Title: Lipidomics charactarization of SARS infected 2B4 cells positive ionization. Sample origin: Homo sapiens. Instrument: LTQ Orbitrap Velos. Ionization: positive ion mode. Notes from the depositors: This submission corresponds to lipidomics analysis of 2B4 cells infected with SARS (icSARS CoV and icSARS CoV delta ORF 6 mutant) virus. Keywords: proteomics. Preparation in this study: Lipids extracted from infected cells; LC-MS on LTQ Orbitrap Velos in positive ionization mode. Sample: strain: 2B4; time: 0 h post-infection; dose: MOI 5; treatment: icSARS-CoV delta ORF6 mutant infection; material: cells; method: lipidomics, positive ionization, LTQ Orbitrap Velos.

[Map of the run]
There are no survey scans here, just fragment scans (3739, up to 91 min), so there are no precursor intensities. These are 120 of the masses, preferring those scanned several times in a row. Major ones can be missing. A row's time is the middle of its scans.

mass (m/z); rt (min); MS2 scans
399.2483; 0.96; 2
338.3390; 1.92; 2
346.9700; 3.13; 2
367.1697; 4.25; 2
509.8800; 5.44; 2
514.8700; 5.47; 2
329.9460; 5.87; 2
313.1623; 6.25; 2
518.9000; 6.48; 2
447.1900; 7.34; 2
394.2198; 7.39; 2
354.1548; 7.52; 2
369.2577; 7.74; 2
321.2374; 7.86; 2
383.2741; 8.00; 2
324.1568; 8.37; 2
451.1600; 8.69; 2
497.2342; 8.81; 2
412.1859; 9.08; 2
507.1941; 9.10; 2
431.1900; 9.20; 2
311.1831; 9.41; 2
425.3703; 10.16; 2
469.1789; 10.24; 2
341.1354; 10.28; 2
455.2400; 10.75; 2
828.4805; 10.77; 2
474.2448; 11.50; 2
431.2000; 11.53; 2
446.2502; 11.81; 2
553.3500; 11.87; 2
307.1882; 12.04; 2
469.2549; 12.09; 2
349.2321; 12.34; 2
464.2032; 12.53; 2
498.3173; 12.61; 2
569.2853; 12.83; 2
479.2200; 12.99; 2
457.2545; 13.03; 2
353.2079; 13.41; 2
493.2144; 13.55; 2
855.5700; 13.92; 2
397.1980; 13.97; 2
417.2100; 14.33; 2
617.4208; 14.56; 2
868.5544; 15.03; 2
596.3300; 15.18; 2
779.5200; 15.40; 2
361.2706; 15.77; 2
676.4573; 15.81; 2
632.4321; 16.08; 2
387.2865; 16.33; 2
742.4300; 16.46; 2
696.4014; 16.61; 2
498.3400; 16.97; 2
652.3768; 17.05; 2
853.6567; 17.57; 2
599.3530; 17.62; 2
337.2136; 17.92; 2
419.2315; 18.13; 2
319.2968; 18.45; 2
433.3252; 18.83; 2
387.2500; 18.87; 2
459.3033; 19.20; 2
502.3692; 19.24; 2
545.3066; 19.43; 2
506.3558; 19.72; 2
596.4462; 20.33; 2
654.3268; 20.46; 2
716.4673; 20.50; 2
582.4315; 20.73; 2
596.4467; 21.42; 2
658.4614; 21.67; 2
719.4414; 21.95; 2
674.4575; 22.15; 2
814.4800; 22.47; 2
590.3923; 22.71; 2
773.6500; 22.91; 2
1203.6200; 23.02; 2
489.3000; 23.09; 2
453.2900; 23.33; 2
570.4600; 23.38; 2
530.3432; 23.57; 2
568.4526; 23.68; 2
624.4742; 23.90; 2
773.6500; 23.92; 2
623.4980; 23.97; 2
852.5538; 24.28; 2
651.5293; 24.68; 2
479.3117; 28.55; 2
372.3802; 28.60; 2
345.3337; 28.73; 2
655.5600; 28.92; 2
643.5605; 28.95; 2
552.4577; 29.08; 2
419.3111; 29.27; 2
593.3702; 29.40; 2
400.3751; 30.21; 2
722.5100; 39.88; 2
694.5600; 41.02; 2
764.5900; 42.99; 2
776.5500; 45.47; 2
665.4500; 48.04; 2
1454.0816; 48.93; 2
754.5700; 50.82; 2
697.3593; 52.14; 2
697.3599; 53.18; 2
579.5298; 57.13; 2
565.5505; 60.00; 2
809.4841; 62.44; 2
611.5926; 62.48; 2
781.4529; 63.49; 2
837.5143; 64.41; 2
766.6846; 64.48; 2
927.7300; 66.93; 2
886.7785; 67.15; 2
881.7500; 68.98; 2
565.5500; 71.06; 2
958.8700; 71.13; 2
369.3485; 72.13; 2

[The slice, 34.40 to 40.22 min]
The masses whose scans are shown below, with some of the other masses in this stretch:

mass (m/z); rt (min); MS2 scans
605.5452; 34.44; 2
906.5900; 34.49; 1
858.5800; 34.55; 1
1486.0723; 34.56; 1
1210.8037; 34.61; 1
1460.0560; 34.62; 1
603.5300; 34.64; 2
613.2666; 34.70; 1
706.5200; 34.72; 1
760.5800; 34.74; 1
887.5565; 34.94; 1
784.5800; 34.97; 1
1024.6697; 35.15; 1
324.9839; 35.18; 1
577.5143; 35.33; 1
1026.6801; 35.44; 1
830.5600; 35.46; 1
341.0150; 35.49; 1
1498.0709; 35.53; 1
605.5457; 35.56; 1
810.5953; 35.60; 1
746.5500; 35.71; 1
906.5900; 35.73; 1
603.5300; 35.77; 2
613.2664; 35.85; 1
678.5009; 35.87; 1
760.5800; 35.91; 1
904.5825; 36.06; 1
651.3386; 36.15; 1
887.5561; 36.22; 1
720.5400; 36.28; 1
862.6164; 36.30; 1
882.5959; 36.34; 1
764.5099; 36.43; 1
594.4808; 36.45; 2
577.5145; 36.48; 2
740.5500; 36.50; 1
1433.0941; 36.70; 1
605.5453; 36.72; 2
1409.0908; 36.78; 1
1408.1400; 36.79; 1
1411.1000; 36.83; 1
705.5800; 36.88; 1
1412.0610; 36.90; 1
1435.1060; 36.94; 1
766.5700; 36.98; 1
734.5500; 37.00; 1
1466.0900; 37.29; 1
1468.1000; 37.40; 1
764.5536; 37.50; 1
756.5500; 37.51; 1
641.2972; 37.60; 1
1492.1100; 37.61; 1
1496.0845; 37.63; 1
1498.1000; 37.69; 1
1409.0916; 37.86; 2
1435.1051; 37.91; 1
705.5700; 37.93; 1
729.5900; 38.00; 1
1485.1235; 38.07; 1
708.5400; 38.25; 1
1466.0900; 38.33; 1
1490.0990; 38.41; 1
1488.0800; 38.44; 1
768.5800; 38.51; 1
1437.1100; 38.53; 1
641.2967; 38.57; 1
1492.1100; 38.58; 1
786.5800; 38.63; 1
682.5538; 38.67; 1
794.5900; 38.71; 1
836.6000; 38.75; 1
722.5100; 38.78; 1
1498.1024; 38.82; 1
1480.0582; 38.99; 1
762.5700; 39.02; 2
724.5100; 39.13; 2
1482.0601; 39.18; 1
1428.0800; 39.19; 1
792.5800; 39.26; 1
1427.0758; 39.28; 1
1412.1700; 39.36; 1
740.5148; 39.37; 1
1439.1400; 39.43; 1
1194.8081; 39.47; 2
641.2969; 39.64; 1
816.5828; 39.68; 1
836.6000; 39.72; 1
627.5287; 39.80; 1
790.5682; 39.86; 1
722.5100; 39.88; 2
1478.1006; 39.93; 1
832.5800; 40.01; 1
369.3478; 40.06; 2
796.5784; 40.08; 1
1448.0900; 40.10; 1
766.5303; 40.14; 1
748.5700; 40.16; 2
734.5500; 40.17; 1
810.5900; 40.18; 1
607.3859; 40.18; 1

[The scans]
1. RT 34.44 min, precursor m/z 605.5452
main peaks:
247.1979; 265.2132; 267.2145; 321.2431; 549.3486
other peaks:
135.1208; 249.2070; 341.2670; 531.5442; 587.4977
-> Best ion formula, uncertain: C39H73O4+.
Annotated peaks: 265.2132: C17H29O2+ | 341.2670: C20H37O4+ | 531.5442: C37H71O+ loss of C2H2O3

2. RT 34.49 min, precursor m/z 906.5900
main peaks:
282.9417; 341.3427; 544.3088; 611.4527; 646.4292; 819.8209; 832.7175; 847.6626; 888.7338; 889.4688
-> Best ion formula, uncertain: C47H87NO13P+. The selected precursor is its M+2 isotope peak.

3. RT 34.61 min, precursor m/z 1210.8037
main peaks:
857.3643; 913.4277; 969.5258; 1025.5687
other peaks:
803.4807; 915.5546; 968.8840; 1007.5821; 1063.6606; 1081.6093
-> Best ion formula, uncertain: C61H109N11NaO12+. Some main peaks are unassigned, so the spectrum may be mixed.

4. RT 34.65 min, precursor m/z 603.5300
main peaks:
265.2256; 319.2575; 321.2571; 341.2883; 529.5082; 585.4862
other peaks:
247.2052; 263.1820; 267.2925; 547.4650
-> Ion formula C39H71O4+; adduct and structure open. This scan alone may not settle the call.

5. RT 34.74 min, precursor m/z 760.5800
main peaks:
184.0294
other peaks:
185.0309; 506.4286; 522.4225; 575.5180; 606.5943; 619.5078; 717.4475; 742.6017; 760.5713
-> Ion formula C42H83NO8P+; adduct and structure open.
Annotated peaks: 506.4286: C28H61NO4P+ | 760.5713: precursor

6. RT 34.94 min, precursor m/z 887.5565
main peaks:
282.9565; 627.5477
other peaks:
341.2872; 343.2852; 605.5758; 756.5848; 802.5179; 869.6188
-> Tentatively the lipid PI 38:4 (C47H83O13P, [M+H]+). This scan alone may not settle the call.
Annotated peaks: 627.5477: C45H71O+

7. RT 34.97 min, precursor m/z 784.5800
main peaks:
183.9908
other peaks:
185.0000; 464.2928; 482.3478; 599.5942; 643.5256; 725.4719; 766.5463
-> Best ion formula, uncertain: C44H83NO8P+.
Annotated peaks: 183.9908: C7H5O4P+• | 599.5942: C38H79O4+ | 643.5256: C41H71O5+ | 766.5463: C44H79O8P+•

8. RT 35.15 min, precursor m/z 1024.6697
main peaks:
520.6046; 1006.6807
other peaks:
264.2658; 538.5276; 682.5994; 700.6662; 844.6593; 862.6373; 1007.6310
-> Best ion formula, uncertain: C52H98NO18+. Some main peaks are unassigned, so the spectrum may be mixed.

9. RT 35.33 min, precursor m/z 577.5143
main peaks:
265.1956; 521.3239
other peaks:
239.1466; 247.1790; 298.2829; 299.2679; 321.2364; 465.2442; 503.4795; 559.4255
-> Best ion formula, uncertain: C37H69O4+. This scan alone may not settle the call. Some main peaks are unassigned, so the spectrum may be mixed.

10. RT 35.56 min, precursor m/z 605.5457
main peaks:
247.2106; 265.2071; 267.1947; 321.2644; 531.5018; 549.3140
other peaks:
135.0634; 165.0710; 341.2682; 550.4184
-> Best ion formula, uncertain: C39H73O4+. This scan alone may not settle the call.

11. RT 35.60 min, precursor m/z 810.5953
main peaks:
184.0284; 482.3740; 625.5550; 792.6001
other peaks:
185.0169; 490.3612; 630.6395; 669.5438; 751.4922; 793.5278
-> Best ion formula, uncertain: C46H85NO8P+. This scan alone may not settle the call.

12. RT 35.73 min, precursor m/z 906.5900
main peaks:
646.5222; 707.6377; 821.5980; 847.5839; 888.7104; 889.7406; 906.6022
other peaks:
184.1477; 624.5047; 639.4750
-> Best ion formula, uncertain: C47H87NO13P+. The selected precursor is its M+2 isotope peak.

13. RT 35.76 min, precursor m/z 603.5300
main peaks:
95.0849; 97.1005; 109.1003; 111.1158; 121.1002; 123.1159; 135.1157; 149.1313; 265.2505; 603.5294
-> C39H71O4+; most likely C39H72O5 as [M+H-H2O]+. No structure assigned.
Annotated peaks: 95.0849: C7H11+ | 97.1005: C7H13+ | 109.1003: C8H13+ | 111.1158: C8H15+ | 121.1002: C9H13+ | 123.1159: C9H15+ | 135.1157: C10H15+ | 149.1313: C11H17+ | 265.2505: C18H33O+ | 603.5294: precursor

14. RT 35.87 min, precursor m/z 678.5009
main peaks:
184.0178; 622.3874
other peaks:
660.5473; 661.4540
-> Ion formula C36H73NO8P+; adduct and structure open. This scan alone may not settle the call. Some main peaks are unassigned, so the spectrum may be mixed.

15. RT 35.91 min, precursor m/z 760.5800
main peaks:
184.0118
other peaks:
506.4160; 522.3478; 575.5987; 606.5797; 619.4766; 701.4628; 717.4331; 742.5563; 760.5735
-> Tentatively the lipid PC 34:1 (C42H82NO8P, [M+H]+). This scan alone may not settle the call.
Annotated peaks: 506.4160: C31H56NO4+ | 606.5797: C39H76NO3+ | 760.5735: precursor

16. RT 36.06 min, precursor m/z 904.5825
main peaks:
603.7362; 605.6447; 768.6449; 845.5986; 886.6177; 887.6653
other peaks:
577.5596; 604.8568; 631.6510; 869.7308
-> Best ion formula, uncertain: C47H87NO13P+.

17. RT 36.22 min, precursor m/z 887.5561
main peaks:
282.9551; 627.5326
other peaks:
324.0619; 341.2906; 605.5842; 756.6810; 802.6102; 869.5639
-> C47H84O13P+; most likely C47H83O13P as [M+H]+. No structure assigned.
Annotated peaks: 605.5842: C40H77O3+ | 627.5326: C41H71O4+

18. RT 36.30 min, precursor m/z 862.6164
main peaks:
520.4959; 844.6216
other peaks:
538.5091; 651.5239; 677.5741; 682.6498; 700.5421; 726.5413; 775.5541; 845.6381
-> Best ion formula, uncertain: C46H88NO13+. This scan alone may not settle the call.

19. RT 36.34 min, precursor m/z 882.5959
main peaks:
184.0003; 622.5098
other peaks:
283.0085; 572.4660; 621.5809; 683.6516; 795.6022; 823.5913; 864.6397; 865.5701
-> Best ion formula, uncertain: C52H85NO8P+. This scan alone may not settle the call.

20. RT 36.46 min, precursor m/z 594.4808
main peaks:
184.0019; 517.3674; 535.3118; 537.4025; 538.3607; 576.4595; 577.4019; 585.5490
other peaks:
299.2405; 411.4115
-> Ion formula C32H69NO6P+; adduct and structure open. This scan alone may not settle the call. Some main peaks are unassigned, so the spectrum may be mixed.

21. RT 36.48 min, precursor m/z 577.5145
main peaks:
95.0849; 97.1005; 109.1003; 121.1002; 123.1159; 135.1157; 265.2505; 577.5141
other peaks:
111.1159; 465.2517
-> Ion formula C37H69O4+; adduct and structure open.
Annotated peaks: 95.0849: C7H11+ | 97.1005: C7H13+ | 109.1003: C8H13+ | 111.1159: C8H15+ | 121.1002: C9H13+ | 123.1159: C9H15+ | 135.1157: C10H15+ | 265.2505: C18H33O+ | 577.5141: precursor

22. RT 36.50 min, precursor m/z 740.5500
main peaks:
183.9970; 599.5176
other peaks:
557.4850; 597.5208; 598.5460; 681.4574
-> Best ion formula, uncertain: C42H79NO7P+. This scan alone may not settle the call.

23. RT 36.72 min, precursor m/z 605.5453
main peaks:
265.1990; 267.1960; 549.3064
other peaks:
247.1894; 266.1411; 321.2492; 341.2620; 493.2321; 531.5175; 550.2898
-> Ion formula C39H73O4+; adduct and structure open. This scan alone may not settle the call.

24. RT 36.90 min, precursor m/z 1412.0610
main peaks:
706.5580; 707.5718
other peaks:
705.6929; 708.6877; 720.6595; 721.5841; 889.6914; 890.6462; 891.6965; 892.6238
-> Best ion formula, uncertain: C76H153N2O16P2+. Another ion of the same compound would help confirm this. Some main peaks are unassigned, so the spectrum may be mixed.

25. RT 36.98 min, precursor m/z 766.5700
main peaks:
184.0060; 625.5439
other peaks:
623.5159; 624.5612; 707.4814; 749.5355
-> Best ion formula, uncertain: C44H81NO7P+. This scan alone may not settle the call.

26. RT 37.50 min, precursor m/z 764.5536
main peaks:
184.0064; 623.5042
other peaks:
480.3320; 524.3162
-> Tentatively the lipid PC 36:4 (C44H80NO8P, [M+H-H2O]+).

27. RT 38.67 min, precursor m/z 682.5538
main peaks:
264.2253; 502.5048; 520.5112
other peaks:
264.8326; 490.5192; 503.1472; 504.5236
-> Likely inorganic or metal-containing ion.

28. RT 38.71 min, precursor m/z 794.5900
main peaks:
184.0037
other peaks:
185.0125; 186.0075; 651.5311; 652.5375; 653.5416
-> Best ion formula, uncertain: C46H83NO7P+. The selected precursor is its M+2 isotope peak.

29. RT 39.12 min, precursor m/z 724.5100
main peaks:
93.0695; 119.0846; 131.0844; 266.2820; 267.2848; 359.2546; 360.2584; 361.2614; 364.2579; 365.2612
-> By mass alone: 131.0844 C10H11+, 119.0846 C9H11+, 93.0695 C7H9+.

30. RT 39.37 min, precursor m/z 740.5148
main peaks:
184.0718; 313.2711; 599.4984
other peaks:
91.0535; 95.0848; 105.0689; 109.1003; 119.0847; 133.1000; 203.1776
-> Ion formula C41H75NO8P+; adduct and structure open. Class: Glycerophospholipids.
Annotated peaks: 91.0535: C7H7+ | 95.0848: C7H11+ | 105.0689: C8H9+ | 109.1003: C8H13+ | 119.0847: C9H11+ | 133.1000: C10H13+ | 184.0718: C5H15NO4P+ | 203.1776: C15H23+ | 313.2711: C19H37O3+ | 599.4984: C39H67O4+

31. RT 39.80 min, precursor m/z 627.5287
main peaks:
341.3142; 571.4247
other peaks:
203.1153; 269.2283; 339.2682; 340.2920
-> Ion formula C41H71O4+; adduct and structure open. This scan alone may not settle the call. Some main peaks are unassigned, so the spectrum may be mixed.

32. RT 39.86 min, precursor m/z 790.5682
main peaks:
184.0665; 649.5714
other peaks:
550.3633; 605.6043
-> Best ion formula, uncertain: C46H81NO7P+. This scan alone may not settle the call.

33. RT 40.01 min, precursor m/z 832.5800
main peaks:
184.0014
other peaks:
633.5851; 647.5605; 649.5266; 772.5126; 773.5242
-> Best ion formula, uncertain: C48H83NO8P+.

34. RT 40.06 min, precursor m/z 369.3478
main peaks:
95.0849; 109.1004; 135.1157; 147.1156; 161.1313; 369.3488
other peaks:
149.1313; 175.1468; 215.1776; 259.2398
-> Tentatively Cholesterol, CC(C)CCCC(C)C1CCC2C3CC=C4CC(O)CCC4(C)C3CCC12C or a related isomer (C27H46O, [M+H-H2O]+). Class: Steroids and steroid derivatives.
Possible structures for C27H46O [M+H-H2O]+ (probability): Cholesterol, CC(C)CCCC(C)C1CCC2C3CC=C4CC(O)CCC4(C)C3CCC12C, p=31% | none of these, p=69%
Annotated peaks: 95.0849: C7H11+ | 109.1004: C8H13+ | 135.1157: C10H15+ | 147.1156: C11H15+ | 149.1313: C11H17+ | 161.1313: C12H17+ | 175.1468: C13H19+ | 215.1776: C16H23+ | 259.2398: C19H31+ | 369.3488: precursor

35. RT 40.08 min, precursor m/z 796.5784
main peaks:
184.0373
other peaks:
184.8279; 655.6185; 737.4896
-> Best ion formula, uncertain: C45H83NO8P+.
Annotated peaks: 184.0373: C11H6NO2+

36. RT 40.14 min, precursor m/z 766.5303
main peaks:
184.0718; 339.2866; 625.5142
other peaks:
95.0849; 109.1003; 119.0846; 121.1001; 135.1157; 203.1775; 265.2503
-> Ion formula C43H77NO8P+; adduct and structure open.
Annotated peaks: 95.0849: C7H11+ | 109.1003: C8H13+ | 119.0846: C9H11+ | 121.1001: C9H13+ | 135.1157: C10H15+ | 184.0718: C5H15NO4P+ | 203.1775: C15H23+ | 265.2503: C18H33O+ | 339.2866: C21H39O3+ | 625.5142: C41H69O4+

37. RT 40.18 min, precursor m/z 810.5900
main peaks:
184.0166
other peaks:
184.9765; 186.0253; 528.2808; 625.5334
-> Best ion formula, uncertain: C46H85NO8P+. This scan alone may not settle the call.

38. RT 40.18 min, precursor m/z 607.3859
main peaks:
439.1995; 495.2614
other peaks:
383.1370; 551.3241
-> C38H56O4P+; most likely C38H55O4P as [M+H]+. No structure assigned.
Possible structures for C38H55O4P [M+H]+ (probability): CC(C)(C)c1ccc(OP(=O)(Oc2ccc(C(C)(C)C)cc2C(C)(C)C)Oc2ccc(C(C)(C)C)cc2C(C)(C)C)cc1 (in silico), p=16% | (2-tert-butylphenyl) bis(2,4-ditert-butylphenyl) phosphate, CC(C)(C)c1ccc(OP(=O)(Oc2ccccc2C(C)(C)C)Oc2ccc(C(C)(C)C)cc2C(C)(C)C)c(C(C)(C)C)c1, p=4% | none of these, p=80%
Annotated peaks: 383.1370: C22H24O4P+ | 439.1995: C26H32O4P+ | 495.2614: C30H40O4P+ | 551.3241: C34H48O4P+ loss of C4H8

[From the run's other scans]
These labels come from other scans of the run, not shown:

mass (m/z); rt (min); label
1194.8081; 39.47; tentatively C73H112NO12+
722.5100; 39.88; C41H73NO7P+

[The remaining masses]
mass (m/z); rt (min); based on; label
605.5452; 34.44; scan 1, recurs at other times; tentatively C39H73O4+ (perhaps background, or a peak's tail)
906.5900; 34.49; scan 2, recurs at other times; perhaps an isotope peak of C47H87NO13P+ (perhaps background, or a peak's tail)
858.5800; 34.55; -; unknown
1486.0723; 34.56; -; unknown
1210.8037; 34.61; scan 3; tentatively C61H109N11NaO12+ (the spectrum may be mixed)
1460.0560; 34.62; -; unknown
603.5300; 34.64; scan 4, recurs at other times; probably C39H71O4+ (perhaps background, or a peak's tail)
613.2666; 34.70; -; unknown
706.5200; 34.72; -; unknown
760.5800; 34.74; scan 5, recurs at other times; C42H83NO8P+ (perhaps background, or a peak's tail)
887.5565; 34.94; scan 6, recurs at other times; tentatively PI 38:4, C47H83O13P [M+H]+ (perhaps background, or a peak's tail)
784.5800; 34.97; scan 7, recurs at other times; tentatively C44H83NO8P+ (perhaps background, or a peak's tail)
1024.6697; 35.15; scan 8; tentatively C52H98NO18+ (the spectrum may be mixed)
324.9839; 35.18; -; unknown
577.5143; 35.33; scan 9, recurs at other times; tentatively C37H69O4+ (the spectrum may be mixed) (perhaps background, or a peak's tail)
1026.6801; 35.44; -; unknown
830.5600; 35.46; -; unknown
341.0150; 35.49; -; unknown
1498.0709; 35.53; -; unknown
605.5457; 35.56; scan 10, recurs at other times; tentatively C39H73O4+ (perhaps background, or a peak's tail)
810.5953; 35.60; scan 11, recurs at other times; tentatively C46H85NO8P+ (perhaps background, or a peak's tail)
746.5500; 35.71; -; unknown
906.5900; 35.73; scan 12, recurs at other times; perhaps an isotope peak of C47H87NO13P+ (perhaps background, or a peak's tail)
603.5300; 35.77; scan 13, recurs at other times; probably C39H72O5 [M+H-H2O]+ (perhaps background, or a peak's tail)
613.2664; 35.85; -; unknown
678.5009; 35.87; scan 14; probably C36H73NO8P+ (the spectrum may be mixed)
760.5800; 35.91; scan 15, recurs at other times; tentatively PC 34:1, C42H82NO8P [M+H]+ (perhaps background, or a peak's tail)
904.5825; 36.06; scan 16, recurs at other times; tentatively C47H87NO13P+ (perhaps background, or a peak's tail)
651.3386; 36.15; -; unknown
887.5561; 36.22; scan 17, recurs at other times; probably C47H83O13P [M+H]+ (perhaps background, or a peak's tail)
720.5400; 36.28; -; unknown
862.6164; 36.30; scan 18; tentatively C46H88NO13+
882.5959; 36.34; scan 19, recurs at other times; tentatively C52H85NO8P+ (perhaps background, or a peak's tail)
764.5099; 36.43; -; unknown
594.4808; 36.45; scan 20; probably C32H69NO6P+ (the spectrum may be mixed)
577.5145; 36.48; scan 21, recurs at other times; C37H69O4+ (perhaps background, or a peak's tail)
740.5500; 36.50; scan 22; tentatively C42H79NO7P+
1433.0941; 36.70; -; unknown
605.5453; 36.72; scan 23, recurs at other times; probably C39H73O4+ (perhaps background, or a peak's tail)
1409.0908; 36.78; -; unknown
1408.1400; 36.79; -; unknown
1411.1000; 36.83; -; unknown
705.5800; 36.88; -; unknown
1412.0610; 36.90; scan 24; tentatively C76H153N2O16P2+ (the spectrum may be mixed)
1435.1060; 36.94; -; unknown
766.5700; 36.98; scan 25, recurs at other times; tentatively C44H81NO7P+ (perhaps background, or a peak's tail)
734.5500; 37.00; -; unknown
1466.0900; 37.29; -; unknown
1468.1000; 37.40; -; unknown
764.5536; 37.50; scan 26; tentatively PC 36:4, C44H80NO8P [M+H-H2O]+
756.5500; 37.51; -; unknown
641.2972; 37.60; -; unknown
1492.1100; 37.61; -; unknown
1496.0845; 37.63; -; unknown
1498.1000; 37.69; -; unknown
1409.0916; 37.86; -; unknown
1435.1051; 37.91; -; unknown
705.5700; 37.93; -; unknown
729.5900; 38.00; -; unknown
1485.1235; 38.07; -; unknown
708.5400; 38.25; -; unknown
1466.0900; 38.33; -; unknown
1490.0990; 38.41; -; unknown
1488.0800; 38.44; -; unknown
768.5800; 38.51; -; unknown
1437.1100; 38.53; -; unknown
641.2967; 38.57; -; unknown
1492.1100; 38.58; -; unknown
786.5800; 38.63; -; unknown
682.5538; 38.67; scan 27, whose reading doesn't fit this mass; unknown
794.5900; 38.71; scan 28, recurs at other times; perhaps an isotope peak of C46H83NO7P+ (perhaps background, or a peak's tail)
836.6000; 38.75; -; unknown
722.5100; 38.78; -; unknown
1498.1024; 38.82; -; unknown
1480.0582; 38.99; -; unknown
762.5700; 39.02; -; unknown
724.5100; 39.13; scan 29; unknown
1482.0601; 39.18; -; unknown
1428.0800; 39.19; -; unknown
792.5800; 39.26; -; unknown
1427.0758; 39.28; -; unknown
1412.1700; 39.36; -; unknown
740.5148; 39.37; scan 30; C41H75NO8P+
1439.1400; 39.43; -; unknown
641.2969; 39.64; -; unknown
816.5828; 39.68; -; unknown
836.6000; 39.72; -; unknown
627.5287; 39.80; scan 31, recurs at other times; probably C41H71O4+ (the spectrum may be mixed) (perhaps background, or a peak's tail)
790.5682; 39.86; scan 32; tentatively C46H81NO7P+
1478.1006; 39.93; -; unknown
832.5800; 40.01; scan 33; tentatively C48H83NO8P+
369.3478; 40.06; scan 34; tentatively Cholesterol or an isomer, C27H46O [M+H-H2O]+
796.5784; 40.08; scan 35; tentatively C45H83NO8P+
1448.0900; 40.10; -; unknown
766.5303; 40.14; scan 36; C43H77NO8P+
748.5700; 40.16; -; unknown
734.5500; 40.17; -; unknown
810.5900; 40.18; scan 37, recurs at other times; tentatively C46H85NO8P+ (perhaps background, or a peak's tail)
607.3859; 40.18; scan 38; probably C38H55O4P [M+H]+